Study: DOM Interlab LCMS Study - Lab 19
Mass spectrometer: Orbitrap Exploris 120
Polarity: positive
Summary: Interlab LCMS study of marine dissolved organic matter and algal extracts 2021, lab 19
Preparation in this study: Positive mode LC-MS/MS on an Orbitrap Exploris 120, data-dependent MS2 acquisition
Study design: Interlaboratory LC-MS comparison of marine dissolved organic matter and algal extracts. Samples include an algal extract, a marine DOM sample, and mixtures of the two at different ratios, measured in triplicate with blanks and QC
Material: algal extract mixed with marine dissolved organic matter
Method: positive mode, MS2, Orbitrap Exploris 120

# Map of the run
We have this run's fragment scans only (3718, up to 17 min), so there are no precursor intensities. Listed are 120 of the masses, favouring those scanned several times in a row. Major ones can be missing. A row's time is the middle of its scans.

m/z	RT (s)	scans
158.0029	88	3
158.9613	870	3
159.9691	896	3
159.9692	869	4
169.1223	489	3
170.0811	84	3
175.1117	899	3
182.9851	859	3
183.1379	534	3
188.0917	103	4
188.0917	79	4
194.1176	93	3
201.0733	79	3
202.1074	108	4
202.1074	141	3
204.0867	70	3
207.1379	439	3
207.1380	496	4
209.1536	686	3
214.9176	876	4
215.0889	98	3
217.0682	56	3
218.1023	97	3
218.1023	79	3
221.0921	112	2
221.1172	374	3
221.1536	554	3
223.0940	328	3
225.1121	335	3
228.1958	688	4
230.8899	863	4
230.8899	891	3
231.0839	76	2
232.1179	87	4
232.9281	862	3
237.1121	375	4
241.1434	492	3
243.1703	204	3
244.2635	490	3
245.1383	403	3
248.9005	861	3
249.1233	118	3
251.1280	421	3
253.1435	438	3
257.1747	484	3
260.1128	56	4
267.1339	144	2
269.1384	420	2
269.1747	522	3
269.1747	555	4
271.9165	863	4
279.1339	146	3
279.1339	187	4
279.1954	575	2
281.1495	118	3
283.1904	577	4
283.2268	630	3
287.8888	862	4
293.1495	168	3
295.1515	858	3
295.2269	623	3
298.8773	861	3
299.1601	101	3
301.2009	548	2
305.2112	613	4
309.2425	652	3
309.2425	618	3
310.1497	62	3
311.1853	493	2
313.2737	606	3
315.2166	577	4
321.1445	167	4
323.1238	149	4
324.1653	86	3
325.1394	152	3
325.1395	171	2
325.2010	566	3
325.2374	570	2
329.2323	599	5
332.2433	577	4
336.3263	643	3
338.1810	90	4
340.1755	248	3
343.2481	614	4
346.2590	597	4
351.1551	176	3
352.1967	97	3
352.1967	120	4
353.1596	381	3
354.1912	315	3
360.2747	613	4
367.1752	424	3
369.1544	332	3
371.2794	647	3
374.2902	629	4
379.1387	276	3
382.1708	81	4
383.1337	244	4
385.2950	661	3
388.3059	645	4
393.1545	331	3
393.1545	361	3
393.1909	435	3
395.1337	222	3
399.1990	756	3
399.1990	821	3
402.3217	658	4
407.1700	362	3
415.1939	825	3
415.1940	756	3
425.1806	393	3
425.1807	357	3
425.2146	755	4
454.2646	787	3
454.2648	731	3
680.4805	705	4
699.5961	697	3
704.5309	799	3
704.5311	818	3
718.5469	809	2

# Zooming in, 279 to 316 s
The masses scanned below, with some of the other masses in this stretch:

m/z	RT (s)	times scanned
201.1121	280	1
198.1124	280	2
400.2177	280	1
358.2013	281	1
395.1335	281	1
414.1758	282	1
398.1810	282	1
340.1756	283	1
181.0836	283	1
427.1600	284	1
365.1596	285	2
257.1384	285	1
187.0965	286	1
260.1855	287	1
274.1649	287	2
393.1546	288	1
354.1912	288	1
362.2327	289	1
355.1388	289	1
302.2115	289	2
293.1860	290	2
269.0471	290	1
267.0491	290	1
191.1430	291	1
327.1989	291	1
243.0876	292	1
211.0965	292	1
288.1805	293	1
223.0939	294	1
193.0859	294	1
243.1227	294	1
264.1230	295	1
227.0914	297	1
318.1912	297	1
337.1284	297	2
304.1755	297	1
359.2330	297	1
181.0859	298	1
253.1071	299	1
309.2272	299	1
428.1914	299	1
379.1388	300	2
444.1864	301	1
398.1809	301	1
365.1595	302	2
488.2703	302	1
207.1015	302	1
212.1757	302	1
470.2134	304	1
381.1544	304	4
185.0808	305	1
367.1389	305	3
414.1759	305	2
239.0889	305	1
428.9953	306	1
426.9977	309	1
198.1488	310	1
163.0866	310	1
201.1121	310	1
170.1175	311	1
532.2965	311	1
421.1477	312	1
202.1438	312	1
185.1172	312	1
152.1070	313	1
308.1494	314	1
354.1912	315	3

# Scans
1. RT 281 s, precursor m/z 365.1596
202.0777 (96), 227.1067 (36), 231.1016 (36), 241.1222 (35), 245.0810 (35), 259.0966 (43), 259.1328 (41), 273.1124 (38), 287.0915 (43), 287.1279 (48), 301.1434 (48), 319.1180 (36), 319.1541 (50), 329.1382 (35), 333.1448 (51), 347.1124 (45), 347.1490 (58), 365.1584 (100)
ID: Likely formula C19H24O7 ([M+H]+, ion C19H25O7+).
Peak formulas, by exact mass: 365.1584 C19H25O7+ precursor | 347.1490 C19H23O6+ loss of H2O | 329.1382 C19H21O5+ loss of 2 H2O | 319.1541 C18H23O5+ loss of CH2O2 | 319.1180 C17H19O6+ loss of C2H6O | 301.1434 C18H21O4+ loss of CH2O2 + H2O | 287.1279 C17H19O4+ loss of C2H6O3 | 287.0915 C16H15O5+ | 273.1124 C16H17O4+ loss of C3H8O3 | 259.1328 C16H19O3+ loss of C3H6O4 | 259.0966 C15H15O4+ loss of C4H10O3 | 245.0810 C14H13O4+ loss of C5H12O3 | 241.1222 C16H17O2+ loss of C3H8O5 | 231.1016 C14H15O3+ loss of C5H10O4 | 227.1067 C15H15O2+ loss of C4H10O5

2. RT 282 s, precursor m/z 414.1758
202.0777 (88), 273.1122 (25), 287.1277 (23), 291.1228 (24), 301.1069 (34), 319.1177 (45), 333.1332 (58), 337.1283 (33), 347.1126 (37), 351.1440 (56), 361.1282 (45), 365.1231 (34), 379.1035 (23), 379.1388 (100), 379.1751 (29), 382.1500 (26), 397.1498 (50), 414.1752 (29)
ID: The ion is C19H28NO9+.
Peak formulas, by exact mass: 414.1752 C19H28NO9+ precursor | 397.1498 C19H25O9+ loss of NH3 | 382.1500 C18H24NO8+ loss of CH4O | 379.1388 C19H23O8+ loss of H2O + NH3 | 365.1231 C18H21O8+ | 361.1282 C19H21O7+ loss of 2 H2O + NH3 | 351.1440 C18H23O7+ loss of CH5NO2 | 347.1126 C18H19O7+ | 337.1283 C17H21O7+ loss of C2H7NO2 | 333.1332 C18H21O6+ | 319.1177 C17H19O6+ | 301.1069 C17H17O5+ | 291.1228 C16H19O5+ loss of C3H9NO4 | 287.1277 C17H19O4+ | 273.1122 C16H17O4+

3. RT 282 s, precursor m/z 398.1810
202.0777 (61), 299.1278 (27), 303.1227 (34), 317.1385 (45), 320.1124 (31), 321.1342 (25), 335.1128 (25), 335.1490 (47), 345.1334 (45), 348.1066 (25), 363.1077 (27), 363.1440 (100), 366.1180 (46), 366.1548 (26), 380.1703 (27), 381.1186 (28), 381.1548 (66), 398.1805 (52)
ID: The ion is C19H28NO8+.
Peak formulas, by exact mass: 398.1805 C19H28NO8+ precursor | 381.1548 C19H25O8+ loss of NH3 | 380.1703 C19H26NO7+ loss of H2O | 366.1548 C18H24NO7+ loss of CH4O | 363.1440 C19H23O7+ loss of H2O + NH3 | 345.1334 C19H21O6+ loss of 2 H2O + NH3 | 335.1490 C18H23O6+ loss of CH5NO2 | 335.1128 C17H19O7+ | 321.1342 C17H21O6+ loss of C2H7NO2 | 320.1124 C16H18NO6+ | 317.1385 C18H21O5+ | 303.1227 C17H19O5+ | 299.1278 C18H19O4+

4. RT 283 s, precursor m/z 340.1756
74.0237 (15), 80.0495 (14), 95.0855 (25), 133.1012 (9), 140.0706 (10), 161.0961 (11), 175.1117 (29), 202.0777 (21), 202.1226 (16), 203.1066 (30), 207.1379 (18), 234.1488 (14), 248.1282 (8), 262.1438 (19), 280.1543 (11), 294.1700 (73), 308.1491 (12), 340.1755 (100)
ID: Likely formula C17H25NO6 ([M+H]+, ion C17H26NO6+). Likely class: Carboxylic acids and derivatives.
Peak formulas, by exact mass: 340.1755 C17H26NO6+ precursor | 308.1491 C16H22NO5+ loss of CH4O | 294.1700 C16H24NO4+ loss of CH2O2 | 280.1543 C15H22NO4+ loss of C2H4O2 | 262.1438 C15H20NO3+ loss of C2H6O3 | 248.1282 C14H18NO3+ loss of C3H8O3 | 234.1488 C14H20NO2+ loss of C3H6O4 | 207.1379 C13H19O2+ loss of C4H7NO4 | 203.1066 C13H15O2+ loss of C4H11NO4 | 202.1226 C13H16NO+ loss of C4H10O5 | 175.1117 C12H15O+ loss of C5H11NO5 | 161.0961 C11H13O+ loss of C6H13NO5 | 140.0706 C7H10NO2+ | 133.1012 C10H13+ | 95.0855 C7H11+ | 80.0495 C5H6N+ | 74.0237 C2H4NO2+

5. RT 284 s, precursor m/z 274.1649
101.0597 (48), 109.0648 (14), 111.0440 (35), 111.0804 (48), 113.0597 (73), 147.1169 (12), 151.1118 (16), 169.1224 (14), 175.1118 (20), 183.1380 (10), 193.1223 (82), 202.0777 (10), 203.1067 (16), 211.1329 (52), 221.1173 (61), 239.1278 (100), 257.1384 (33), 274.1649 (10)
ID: The ion is C13H24NO5+.
Peak formulas, by exact mass: 274.1649 C13H24NO5+ precursor | 257.1384 C13H21O5+ loss of NH3 | 239.1278 C13H19O4+ loss of H2O + NH3 | 221.1173 C13H17O3+ loss of 2 H2O + NH3 | 211.1329 C12H19O3+ loss of CH5NO2 | 203.1067 C13H15O2+ | 193.1223 C12H17O2+ | 183.1380 C11H19O2+ loss of C2H5NO3 | 175.1118 C12H15O+ | 169.1224 C10H17O2+ loss of C3H7NO3 | 151.1118 C10H15O+ loss of C3H9NO4 | 147.1169 C11H15+ | 113.0597 C6H9O2+ loss of C7H15NO3 | 111.0804 C7H11O+ loss of C6H13NO4 | 111.0440 C6H7O2+ loss of C7H17NO3 | 109.0648 C7H9O+ loss of C6H15NO4 | 101.0597 C5H9O2+ loss of C8H15NO3

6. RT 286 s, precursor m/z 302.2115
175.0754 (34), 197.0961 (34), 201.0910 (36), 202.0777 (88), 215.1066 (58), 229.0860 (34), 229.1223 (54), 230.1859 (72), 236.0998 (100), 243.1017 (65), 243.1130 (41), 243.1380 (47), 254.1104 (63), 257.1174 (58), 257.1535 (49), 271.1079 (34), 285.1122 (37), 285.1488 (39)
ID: Losses from the precursor: C2H7N to 257.1535, C3H9N to 243.1380.

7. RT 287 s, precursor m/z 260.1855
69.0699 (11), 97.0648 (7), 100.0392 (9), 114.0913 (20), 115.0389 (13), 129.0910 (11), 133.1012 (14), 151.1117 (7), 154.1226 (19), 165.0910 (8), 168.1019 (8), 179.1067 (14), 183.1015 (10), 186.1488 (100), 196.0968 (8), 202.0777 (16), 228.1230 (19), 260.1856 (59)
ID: Ion formula probably C13H26NO4+. This spectrum alone may not be enough to confirm it.
Peak formulas, by exact mass: 260.1856 C13H26NO4+ precursor | 186.1488 C10H20NO2+ loss of C3H6O2 | 183.1015 C10H15O3+ | 179.1067 C11H15O2+ | 165.0910 C10H13O2+ | 154.1226 C9H16NO+ loss of C4H10O3 | 151.1117 C10H15O+ | 133.1012 C10H13+ | 129.0910 C7H13O2+ loss of C6H13NO2 | 115.0389 C5H7O3+ loss of C8H19NO | 97.0648 C6H9O+ loss of C7H17NO3 | 69.0699 C5H9+ loss of C8H17NO4

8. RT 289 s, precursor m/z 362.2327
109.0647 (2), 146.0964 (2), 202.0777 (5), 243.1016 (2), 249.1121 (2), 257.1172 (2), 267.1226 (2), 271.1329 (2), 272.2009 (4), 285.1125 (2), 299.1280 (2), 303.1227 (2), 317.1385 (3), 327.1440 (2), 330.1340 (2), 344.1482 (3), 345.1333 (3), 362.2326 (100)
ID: Ion formula probably C21H32NO4+. This spectrum alone may not be enough to confirm it.

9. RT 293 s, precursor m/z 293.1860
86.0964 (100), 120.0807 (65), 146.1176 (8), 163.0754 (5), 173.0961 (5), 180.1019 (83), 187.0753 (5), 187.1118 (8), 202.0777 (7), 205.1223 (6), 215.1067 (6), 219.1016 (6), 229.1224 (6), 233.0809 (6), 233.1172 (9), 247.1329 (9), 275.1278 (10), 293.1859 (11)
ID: Tentatively COC(=O)C(Cc1ccccc1)NC(=O)C(N)CC(C)C or a related isomer (C16H24N2O3, [M+H]+). Likely class: Carboxylic acids and derivatives.
Peak formulas, by exact mass: 293.1859 C16H25N2O3+ precursor | 247.1329 C15H19O3+ loss of CH6N2 | 233.1172 C14H17O3+ loss of C2H8N2 | 229.1224 C15H17O2+ | 219.1016 C13H15O3+ loss of C3H10N2 | 215.1067 C14H15O2+ | 205.1223 C13H17O2+ loss of C3H8N2O | 187.1118 C13H15O+ loss of C3H10N2O2 | 180.1019 C10H14NO2+ loss of C6H11NO | 173.0961 C12H13O+ loss of C4H12N2O2 | 163.0754 C10H11O2+ loss of C6H14N2O | 146.1176 C7H16NO2+ loss of C9H9NO | 120.0807 C8H10N+ loss of C8H15NO3 | 86.0964 C5H12N+
Structure candidates for C16H24N2O3 [M+H]+, most likely first: COC(=O)C(Cc1ccccc1)NC(=O)C(N)CC(C)C: 39% | not listed: 61%

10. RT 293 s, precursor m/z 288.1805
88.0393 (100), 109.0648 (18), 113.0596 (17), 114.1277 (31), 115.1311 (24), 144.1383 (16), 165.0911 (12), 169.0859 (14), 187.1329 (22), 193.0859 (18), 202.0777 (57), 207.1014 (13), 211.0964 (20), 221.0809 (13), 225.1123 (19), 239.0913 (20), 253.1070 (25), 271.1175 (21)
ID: Ion formula probably C14H26NO5+.
Peak formulas, by exact mass: 225.1123 C12H17O4+ | 211.0964 C11H15O4+ | 207.1014 C12H15O3+ | 193.0859 C11H13O3+ | 187.1329 C10H19O3+ loss of C4H7NO2 | 169.0859 C9H13O3+ loss of C5H13NO2 | 144.1383 C8H18NO+ loss of C6H8O4 | 114.1277 C7H16N+ loss of C7H10O5 | 113.0596 C6H9O2+ loss of C8H17NO3 | 109.0648 C7H9O+ loss of C7H17NO4 | 88.0393 C3H6NO2+

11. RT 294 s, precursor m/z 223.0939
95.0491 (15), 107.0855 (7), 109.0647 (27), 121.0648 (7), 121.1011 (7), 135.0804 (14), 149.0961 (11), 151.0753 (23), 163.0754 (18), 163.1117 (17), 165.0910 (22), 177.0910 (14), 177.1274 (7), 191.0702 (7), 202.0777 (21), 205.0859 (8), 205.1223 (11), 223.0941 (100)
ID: Likely formula C10H16O4 ([M+Na]+, ion C10H16NaO4+).
Peak formulas, by exact mass: 223.0941 C10H16NaO4+ precursor | 165.0910 C10H13O2+ | 163.0754 C10H11O2+ | 151.0753 C9H11O2+ | 149.0961 C10H13O+ | 135.0804 C9H11O+ | 121.0648 C8H9O+ | 109.0647 C7H9O+ loss of C3H7NaO3 | 107.0855 C8H11+ loss of C2H5NaO4 | 95.0491 C6H7O+ loss of C4H9NaO3

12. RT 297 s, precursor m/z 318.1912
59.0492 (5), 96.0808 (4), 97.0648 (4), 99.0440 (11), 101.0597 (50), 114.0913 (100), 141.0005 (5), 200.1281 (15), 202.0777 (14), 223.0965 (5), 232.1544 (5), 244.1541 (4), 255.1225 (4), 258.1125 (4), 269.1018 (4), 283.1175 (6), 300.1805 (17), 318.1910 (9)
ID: Likely formula C15H27NO6 ([M+H]+, ion C15H28NO6+).
Peak formulas, by exact mass: 318.1910 C15H28NO6+ precursor | 300.1805 C15H26NO5+ loss of H2O | 255.1225 C13H19O5+ | 232.1544 C11H22NO4+ loss of C4H6O2 | 223.0965 C12H15O4+ | 200.1281 C10H18NO3+ loss of C5H10O3 | 114.0913 C6H12NO+ | 101.0597 C5H9O2+ | 99.0440 C5H7O2+ | 59.0492 C3H7O+

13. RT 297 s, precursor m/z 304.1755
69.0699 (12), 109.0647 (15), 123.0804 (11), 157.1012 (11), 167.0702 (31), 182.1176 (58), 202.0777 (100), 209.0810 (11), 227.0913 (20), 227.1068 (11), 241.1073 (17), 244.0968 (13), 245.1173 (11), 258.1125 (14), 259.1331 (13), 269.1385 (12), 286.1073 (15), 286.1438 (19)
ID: Losses from the precursor: H2O + NH3 to 269.1385. Small ions: 109.0647 C7H9O+, 69.0699 C5H9+.

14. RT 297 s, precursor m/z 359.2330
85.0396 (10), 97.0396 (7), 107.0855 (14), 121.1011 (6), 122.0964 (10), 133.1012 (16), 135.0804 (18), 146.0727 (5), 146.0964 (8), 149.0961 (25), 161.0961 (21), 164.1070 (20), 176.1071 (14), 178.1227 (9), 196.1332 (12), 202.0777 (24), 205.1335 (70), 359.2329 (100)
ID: The ion is C21H31N2O3+.
Peak formulas, by exact mass: 359.2329 C21H31N2O3+ precursor | 205.1335 C12H17N2O+ loss of C9H14O2 | 196.1332 C11H18NO2+ loss of C10H13NO | 178.1227 C11H16NO+ loss of C10H15NO2 | 176.1071 C11H14NO+ loss of C10H17NO2 | 164.1070 C10H14NO+ loss of C11H17NO2 | 161.0961 C11H13O+ loss of C10H18N2O2 | 149.0961 C10H13O+ | 146.0964 C10H12N+ | 135.0804 C9H11O+ | 133.1012 C10H13+ | 122.0964 C8H12N+ | 107.0855 C8H11+ | 97.0396 C4H5N2O+ | 85.0396 C3H5N2O+

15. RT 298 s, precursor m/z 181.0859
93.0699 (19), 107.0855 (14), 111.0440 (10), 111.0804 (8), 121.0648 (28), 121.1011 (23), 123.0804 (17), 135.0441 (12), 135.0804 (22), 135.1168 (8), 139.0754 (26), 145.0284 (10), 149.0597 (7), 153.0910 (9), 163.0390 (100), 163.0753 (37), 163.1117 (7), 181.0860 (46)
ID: The ion is C10H13O3+.
Peak formulas, by exact mass: 181.0860 C10H13O3+ precursor | 163.0753 C10H11O2+ loss of H2O | 153.0910 C9H13O2+ loss of CO | 149.0597 C9H9O2+ loss of CH4O | 139.0754 C8H11O2+ loss of C2H2O | 135.0804 C9H11O+ loss of CH2O2 | 135.0441 C8H7O2+ loss of C2H6O | 121.0648 C8H9O+ loss of C2H4O2 | 111.0804 C7H11O+ loss of C3H2O2 | 111.0440 C6H7O2+ loss of C4H6O | 107.0855 C8H11+ loss of C2H2O3 | 93.0699 C7H9+ loss of C3H4O3

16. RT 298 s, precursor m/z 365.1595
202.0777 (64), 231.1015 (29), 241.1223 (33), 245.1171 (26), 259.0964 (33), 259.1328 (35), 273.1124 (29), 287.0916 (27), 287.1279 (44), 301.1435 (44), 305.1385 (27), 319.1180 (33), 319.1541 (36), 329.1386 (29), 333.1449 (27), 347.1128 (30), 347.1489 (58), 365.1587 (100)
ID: The ion is C19H25O7+.
Peak formulas, by exact mass: 365.1587 C19H25O7+ precursor | 347.1489 C19H23O6+ loss of H2O | 329.1386 C19H21O5+ loss of 2 H2O | 319.1541 C18H23O5+ loss of CH2O2 | 319.1180 C17H19O6+ loss of C2H6O | 305.1385 C17H21O5+ loss of C2H4O2 | 301.1435 C18H21O4+ loss of CH2O2 + H2O | 287.1279 C17H19O4+ loss of C2H6O3 | 287.0916 C16H15O5+ | 273.1124 C16H17O4+ loss of C3H8O3 | 259.1328 C16H19O3+ loss of C3H6O4 | 259.0964 C15H15O4+ loss of C4H10O3 | 245.1171 C15H17O3+ loss of C4H8O4 | 241.1223 C16H17O2+ loss of C3H8O5 | 231.1015 C14H15O3+ loss of C5H10O4

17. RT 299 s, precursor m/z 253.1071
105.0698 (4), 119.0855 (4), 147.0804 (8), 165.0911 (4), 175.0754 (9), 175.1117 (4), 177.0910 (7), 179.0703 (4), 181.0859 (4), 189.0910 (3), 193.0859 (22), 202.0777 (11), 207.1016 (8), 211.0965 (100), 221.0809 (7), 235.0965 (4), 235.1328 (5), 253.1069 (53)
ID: The ion is C13H17O5+.
Peak formulas, by exact mass: 253.1069 C13H17O5+ precursor | 235.0965 C13H15O4+ loss of H2O | 221.0809 C12H13O4+ loss of CH4O | 211.0965 C11H15O4+ loss of C2H2O | 207.1016 C12H15O3+ loss of CH2O2 | 193.0859 C11H13O3+ loss of C2H4O2 | 179.0703 C10H11O3+ loss of C3H6O2 | 177.0910 C11H13O2+ loss of C2H4O3 | 175.1117 C12H15O+ loss of CH2O4 | 175.0754 C11H11O2+ loss of C2H6O3 | 165.0911 C10H13O2+ loss of C3H4O3 | 147.0804 C10H11O+ loss of C3H6O4

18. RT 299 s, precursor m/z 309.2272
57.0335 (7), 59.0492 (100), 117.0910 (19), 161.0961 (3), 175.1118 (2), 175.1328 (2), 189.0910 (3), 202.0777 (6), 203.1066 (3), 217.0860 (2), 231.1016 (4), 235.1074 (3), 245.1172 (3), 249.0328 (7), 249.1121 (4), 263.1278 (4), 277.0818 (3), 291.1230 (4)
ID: Likely formula C15H32O6 ([M+H]+, ion C15H33O6+).
Peak formulas, by exact mass: 117.0910 C6H13O2+ loss of C9H20O4 | 59.0492 C3H7O+ | 57.0335 C3H5O+
Structure candidates for C15H32O6 [M+H]+, most likely first: PPG (5), CC(O)COC(C)COC(C)COC(C)COC(C)CO: 24% | not listed: 76%

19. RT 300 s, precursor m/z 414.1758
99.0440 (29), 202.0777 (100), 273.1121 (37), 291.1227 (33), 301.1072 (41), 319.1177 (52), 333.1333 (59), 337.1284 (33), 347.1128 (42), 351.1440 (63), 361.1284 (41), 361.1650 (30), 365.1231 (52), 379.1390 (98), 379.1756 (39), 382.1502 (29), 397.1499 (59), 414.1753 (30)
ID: The ion is C19H28NO9+.
Peak formulas, by exact mass: 414.1753 C19H28NO9+ precursor | 397.1499 C19H25O9+ loss of NH3 | 382.1502 C18H24NO8+ loss of CH4O | 379.1390 C19H23O8+ loss of H2O + NH3 | 365.1231 C18H21O8+ | 361.1284 C19H21O7+ loss of 2 H2O + NH3 | 351.1440 C18H23O7+ loss of CH5NO2 | 347.1128 C18H19O7+ | 337.1284 C17H21O7+ loss of C2H7NO2 | 333.1333 C18H21O6+ | 319.1177 C17H19O6+ | 301.1072 C17H17O5+ | 291.1227 C16H19O5+ loss of C3H9NO4 | 273.1121 C16H17O4+ | 99.0440 C5H7O2+

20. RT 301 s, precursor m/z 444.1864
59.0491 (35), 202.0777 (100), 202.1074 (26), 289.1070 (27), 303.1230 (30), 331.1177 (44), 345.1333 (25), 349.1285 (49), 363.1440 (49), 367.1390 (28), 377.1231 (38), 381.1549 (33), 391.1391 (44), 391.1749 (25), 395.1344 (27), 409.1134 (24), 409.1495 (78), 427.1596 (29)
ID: The ion is C20H30NO10+.
Peak formulas, by exact mass: 427.1596 C20H27O10+ loss of NH3 | 409.1495 C20H25O9+ loss of H2O + NH3 | 395.1344 C19H23O9+ | 391.1391 C20H23O8+ loss of 2 H2O + NH3 | 381.1549 C19H25O8+ loss of CH5NO2 | 377.1231 C19H21O8+ | 367.1390 C18H23O8+ loss of C2H7NO2 | 363.1440 C19H23O7+ | 349.1285 C18H21O7+ | 345.1333 C19H21O6+ | 331.1177 C18H19O6+ | 303.1230 C17H19O5+ | 202.1074 C9H16NO4+ | 59.0491 C3H7O+

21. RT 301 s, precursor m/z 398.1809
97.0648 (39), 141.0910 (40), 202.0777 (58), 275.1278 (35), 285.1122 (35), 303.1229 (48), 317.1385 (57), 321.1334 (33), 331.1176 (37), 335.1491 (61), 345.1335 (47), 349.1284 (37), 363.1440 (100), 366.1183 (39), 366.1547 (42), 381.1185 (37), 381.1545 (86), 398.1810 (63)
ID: The ion is C19H28NO8+.
Peak formulas, by exact mass: 398.1810 C19H28NO8+ precursor | 381.1545 C19H25O8+ loss of NH3 | 366.1547 C18H24NO7+ loss of CH4O | 363.1440 C19H23O7+ loss of H2O + NH3 | 349.1284 C18H21O7+ | 345.1335 C19H21O6+ loss of 2 H2O + NH3 | 335.1491 C18H23O6+ loss of CH5NO2 | 331.1176 C18H19O6+ | 321.1334 C17H21O6+ loss of C2H7NO2 | 317.1385 C18H21O5+ | 303.1229 C17H19O5+ | 285.1122 C17H17O4+ | 275.1278 C16H19O4+ loss of C3H9NO4 | 141.0910 C8H13O2+ | 97.0648 C6H9O+

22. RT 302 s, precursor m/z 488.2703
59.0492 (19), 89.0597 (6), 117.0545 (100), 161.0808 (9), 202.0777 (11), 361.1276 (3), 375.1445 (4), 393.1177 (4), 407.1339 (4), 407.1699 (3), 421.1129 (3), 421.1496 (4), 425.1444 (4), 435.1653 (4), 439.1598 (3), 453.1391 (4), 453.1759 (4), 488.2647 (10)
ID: Likely formula C20H38O12 ([M+NH4]+, ion C20H42NO12+). A better scan would help confirm this.
Peak formulas, by exact mass: 488.2647 C20H42NO12+ precursor | 161.0808 C7H13O4+ | 117.0545 C5H9O3+ | 89.0597 C4H9O2+ | 59.0492 C3H7O+

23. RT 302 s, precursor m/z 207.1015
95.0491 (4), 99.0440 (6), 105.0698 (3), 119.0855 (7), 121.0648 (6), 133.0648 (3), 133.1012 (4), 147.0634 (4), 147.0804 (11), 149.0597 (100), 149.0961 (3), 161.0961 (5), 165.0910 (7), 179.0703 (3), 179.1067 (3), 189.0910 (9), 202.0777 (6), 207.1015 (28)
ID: The ion is C12H15O3+.
Peak formulas, by exact mass: 207.1015 C12H15O3+ precursor | 189.0910 C12H13O2+ loss of H2O | 165.0910 C10H13O2+ loss of C2H2O | 161.0961 C11H13O+ loss of CH2O2 | 149.0597 C9H9O2+ loss of C3H6O | 147.0804 C10H11O+ loss of C2H4O2 | 121.0648 C8H9O+ loss of C4H6O2 | 119.0855 C9H11+ loss of C3H4O3 | 99.0440 C5H7O2+ loss of C7H8O

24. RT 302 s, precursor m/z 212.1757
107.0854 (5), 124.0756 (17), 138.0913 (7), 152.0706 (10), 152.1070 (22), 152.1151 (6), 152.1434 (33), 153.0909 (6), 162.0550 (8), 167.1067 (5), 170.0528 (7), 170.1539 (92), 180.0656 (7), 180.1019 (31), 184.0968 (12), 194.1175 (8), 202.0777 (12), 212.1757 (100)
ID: Ion formula probably C11H22N3O+.
Peak formulas, by exact mass: 212.1757 C11H22N3O+ precursor | 170.1539 C10H20NO+ loss of CH2N2 | 152.1434 C10H18N+ loss of CH4N2O | 152.1070 C9H14NO+ loss of C2H8N2 | 138.0913 C8H12NO+ loss of C3H10N2 | 124.0756 C7H10NO+ loss of C4H12N2 | 107.0854 C8H11+ loss of C3H11N3O

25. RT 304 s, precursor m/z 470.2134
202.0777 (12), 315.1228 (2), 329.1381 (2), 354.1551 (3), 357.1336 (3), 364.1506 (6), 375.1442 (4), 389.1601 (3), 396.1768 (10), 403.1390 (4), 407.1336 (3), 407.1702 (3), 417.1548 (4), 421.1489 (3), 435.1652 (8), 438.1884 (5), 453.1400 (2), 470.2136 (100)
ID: No annotation.

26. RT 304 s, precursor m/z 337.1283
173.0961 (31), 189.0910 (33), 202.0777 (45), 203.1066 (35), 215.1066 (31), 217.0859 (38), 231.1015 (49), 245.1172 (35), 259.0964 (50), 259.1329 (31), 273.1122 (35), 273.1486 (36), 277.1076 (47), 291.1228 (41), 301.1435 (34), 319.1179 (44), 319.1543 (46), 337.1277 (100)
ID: Ion formula probably C17H21O7+.
Peak formulas, by exact mass: 337.1277 C17H21O7+ precursor | 319.1179 C17H19O6+ loss of H2O | 291.1228 C16H19O5+ loss of CH2O2 | 277.1076 C15H17O5+ loss of C2H4O2 | 273.1122 C16H17O4+ loss of CH2O2 + H2O | 259.1329 C16H19O3+ loss of CH2O4 | 259.0964 C15H15O4+ loss of C2H6O3 | 245.1172 C15H17O3+ loss of C2H4O4 | 231.1015 C14H15O3+ loss of C3H6O4 | 217.0859 C13H13O3+ loss of C4H8O4 | 215.1066 C14H15O2+ loss of C3H6O5 | 203.1066 C13H15O2+ loss of C4H6O5 | 189.0910 C12H13O2+ loss of C5H8O5 | 173.0961 C12H13O+ loss of C5H8O6

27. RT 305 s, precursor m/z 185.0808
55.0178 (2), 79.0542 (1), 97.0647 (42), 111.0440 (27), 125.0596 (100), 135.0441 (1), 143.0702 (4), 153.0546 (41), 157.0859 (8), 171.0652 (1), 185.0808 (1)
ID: The ion is C9H13O4+.
Peak formulas, by exact mass: 185.0808 C9H13O4+ precursor | 157.0859 C8H13O3+ loss of CO | 153.0546 C8H9O3+ loss of CH4O | 125.0596 C7H9O2+ loss of C2H4O2 | 111.0440 C6H7O2+ loss of C3H6O2 | 97.0647 C6H9O+ loss of C3H4O3

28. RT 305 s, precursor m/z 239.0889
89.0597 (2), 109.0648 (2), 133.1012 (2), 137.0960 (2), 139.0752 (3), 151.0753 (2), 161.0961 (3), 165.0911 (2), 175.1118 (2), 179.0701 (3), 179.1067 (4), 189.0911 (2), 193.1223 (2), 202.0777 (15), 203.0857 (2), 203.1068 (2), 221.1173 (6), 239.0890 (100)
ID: Ion formula probably C10H16NaO5+.

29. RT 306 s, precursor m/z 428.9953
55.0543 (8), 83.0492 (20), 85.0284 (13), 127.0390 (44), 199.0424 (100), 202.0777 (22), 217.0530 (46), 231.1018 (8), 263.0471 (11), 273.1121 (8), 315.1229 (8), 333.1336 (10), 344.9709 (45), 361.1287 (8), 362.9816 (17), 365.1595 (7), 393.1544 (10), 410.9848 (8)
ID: Small ions: 127.0390 C6H7O3+, 85.0284 C4H5O2+, 83.0492 C5H7O+, 55.0543 C4H7+.

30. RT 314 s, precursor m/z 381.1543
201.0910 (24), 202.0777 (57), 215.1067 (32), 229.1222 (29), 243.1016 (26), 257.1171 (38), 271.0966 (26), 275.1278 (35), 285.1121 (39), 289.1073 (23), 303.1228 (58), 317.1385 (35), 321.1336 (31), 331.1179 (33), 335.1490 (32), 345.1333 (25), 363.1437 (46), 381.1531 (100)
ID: The ion is C19H25O8+.
Peak formulas, by exact mass: 381.1531 C19H25O8+ precursor | 363.1437 C19H23O7+ loss of H2O | 345.1333 C19H21O6+ loss of 2 H2O | 335.1490 C18H23O6+ loss of CH2O2 | 331.1179 C18H19O6+ | 321.1336 C17H21O6+ loss of C2H4O2 | 317.1385 C18H21O5+ loss of CH2O2 + H2O | 303.1228 C17H19O5+ loss of C2H6O3 | 289.1073 C16H17O5+ loss of C3H8O3 | 285.1121 C17H17O4+ | 275.1278 C16H19O4+ loss of C3H6O4 | 271.0966 C16H15O4+ | 257.1171 C16H17O3+ loss of C3H8O5 | 243.1016 C15H15O3+ loss of C4H10O5 | 229.1222 C15H17O2+ loss of C4H8O6 | 215.1067 C14H15O2+ loss of C5H10O6 | 201.0910 C13H13O2+ loss of C6H12O6

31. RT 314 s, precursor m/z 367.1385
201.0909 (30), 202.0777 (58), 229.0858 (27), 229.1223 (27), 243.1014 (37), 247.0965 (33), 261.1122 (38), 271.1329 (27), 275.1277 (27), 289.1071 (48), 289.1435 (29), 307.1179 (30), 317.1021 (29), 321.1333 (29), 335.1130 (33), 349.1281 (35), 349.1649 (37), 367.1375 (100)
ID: Likely formula C18H22O8 ([M+H]+, ion C18H23O8+).
Peak formulas, by exact mass: 367.1375 C18H23O8+ precursor | 349.1281 C18H21O7+ loss of H2O | 335.1130 C17H19O7+ loss of CH4O | 321.1333 C17H21O6+ loss of CH2O2 | 317.1021 C17H17O6+ | 307.1179 C16H19O6+ loss of C2H4O2 | 289.1435 C17H21O4+ loss of CH2O4 | 289.1071 C16H17O5+ loss of C2H6O3 | 275.1277 C16H19O4+ loss of C2H4O4 | 271.1329 C17H19O3+ loss of CH4O5 | 261.1122 C15H17O4+ loss of C3H6O4 | 247.0965 C14H15O4+ loss of C4H8O4 | 243.1014 C15H15O3+ loss of C3H8O5 | 229.1223 C15H17O2+ loss of C3H6O6 | 229.0858 C14H13O3+ loss of C4H10O5 | 201.0909 C13H13O2+ loss of C5H10O6

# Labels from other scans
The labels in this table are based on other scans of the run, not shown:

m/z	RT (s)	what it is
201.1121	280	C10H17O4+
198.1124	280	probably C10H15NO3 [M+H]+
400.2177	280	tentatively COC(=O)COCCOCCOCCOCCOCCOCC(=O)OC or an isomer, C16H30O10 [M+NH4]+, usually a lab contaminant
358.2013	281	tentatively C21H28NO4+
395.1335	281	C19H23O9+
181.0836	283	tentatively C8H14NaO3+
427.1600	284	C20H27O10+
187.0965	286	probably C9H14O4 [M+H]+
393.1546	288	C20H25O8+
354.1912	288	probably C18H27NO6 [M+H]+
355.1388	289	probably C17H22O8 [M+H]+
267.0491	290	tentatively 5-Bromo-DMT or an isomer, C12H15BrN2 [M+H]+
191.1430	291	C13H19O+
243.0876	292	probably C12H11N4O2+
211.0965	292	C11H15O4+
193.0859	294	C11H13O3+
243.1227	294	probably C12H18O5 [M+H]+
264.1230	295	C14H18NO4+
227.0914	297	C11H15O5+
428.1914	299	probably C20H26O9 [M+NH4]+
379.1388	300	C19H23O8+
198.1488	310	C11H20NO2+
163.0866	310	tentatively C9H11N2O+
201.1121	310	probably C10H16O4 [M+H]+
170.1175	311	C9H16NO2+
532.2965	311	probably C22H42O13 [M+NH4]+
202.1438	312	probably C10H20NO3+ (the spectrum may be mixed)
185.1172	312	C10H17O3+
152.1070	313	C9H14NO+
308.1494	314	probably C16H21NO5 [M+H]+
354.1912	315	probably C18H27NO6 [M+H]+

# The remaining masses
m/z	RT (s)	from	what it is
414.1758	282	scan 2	C19H28NO9+
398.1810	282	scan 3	C19H28NO8+
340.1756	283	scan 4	probably C17H25NO6 [M+H]+
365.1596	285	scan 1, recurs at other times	probably C19H24O7 [M+H]+ (perhaps background, or a peak's tail)
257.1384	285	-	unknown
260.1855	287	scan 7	tentatively C13H26NO4+
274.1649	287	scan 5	C13H24NO5+
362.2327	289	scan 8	tentatively C21H32NO4+
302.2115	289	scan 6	unknown
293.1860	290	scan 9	tentatively COC(=O)C(Cc1ccccc1)NC(=O)C(N)CC(C)C or an isomer, C16H24N2O3 [M+H]+
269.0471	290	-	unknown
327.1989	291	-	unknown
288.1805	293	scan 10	tentatively C14H26NO5+
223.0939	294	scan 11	probably C10H16O4 [M+Na]+
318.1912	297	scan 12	probably C15H27NO6 [M+H]+
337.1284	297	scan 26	tentatively C17H21O7+
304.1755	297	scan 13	unknown
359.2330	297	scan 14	C21H31N2O3+
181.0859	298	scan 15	C10H13O3+
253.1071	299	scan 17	C13H17O5+
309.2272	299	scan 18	probably C15H32O6 [M+H]+
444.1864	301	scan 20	C20H30NO10+
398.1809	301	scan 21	C19H28NO8+
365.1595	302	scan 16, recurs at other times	C19H25O7+ (perhaps background, or a peak's tail)
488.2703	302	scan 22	probably C20H38O12 [M+NH4]+
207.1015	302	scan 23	C12H15O3+
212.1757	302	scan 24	tentatively C11H22N3O+
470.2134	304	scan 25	unknown
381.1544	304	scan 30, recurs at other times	C19H25O8+ (perhaps background, or a peak's tail)
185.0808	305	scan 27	C9H13O4+
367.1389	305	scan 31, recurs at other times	probably C18H22O8 [M+H]+ (perhaps background, or a peak's tail)
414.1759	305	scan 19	C19H28NO9+
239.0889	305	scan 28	tentatively C10H16NaO5+
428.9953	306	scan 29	unknown
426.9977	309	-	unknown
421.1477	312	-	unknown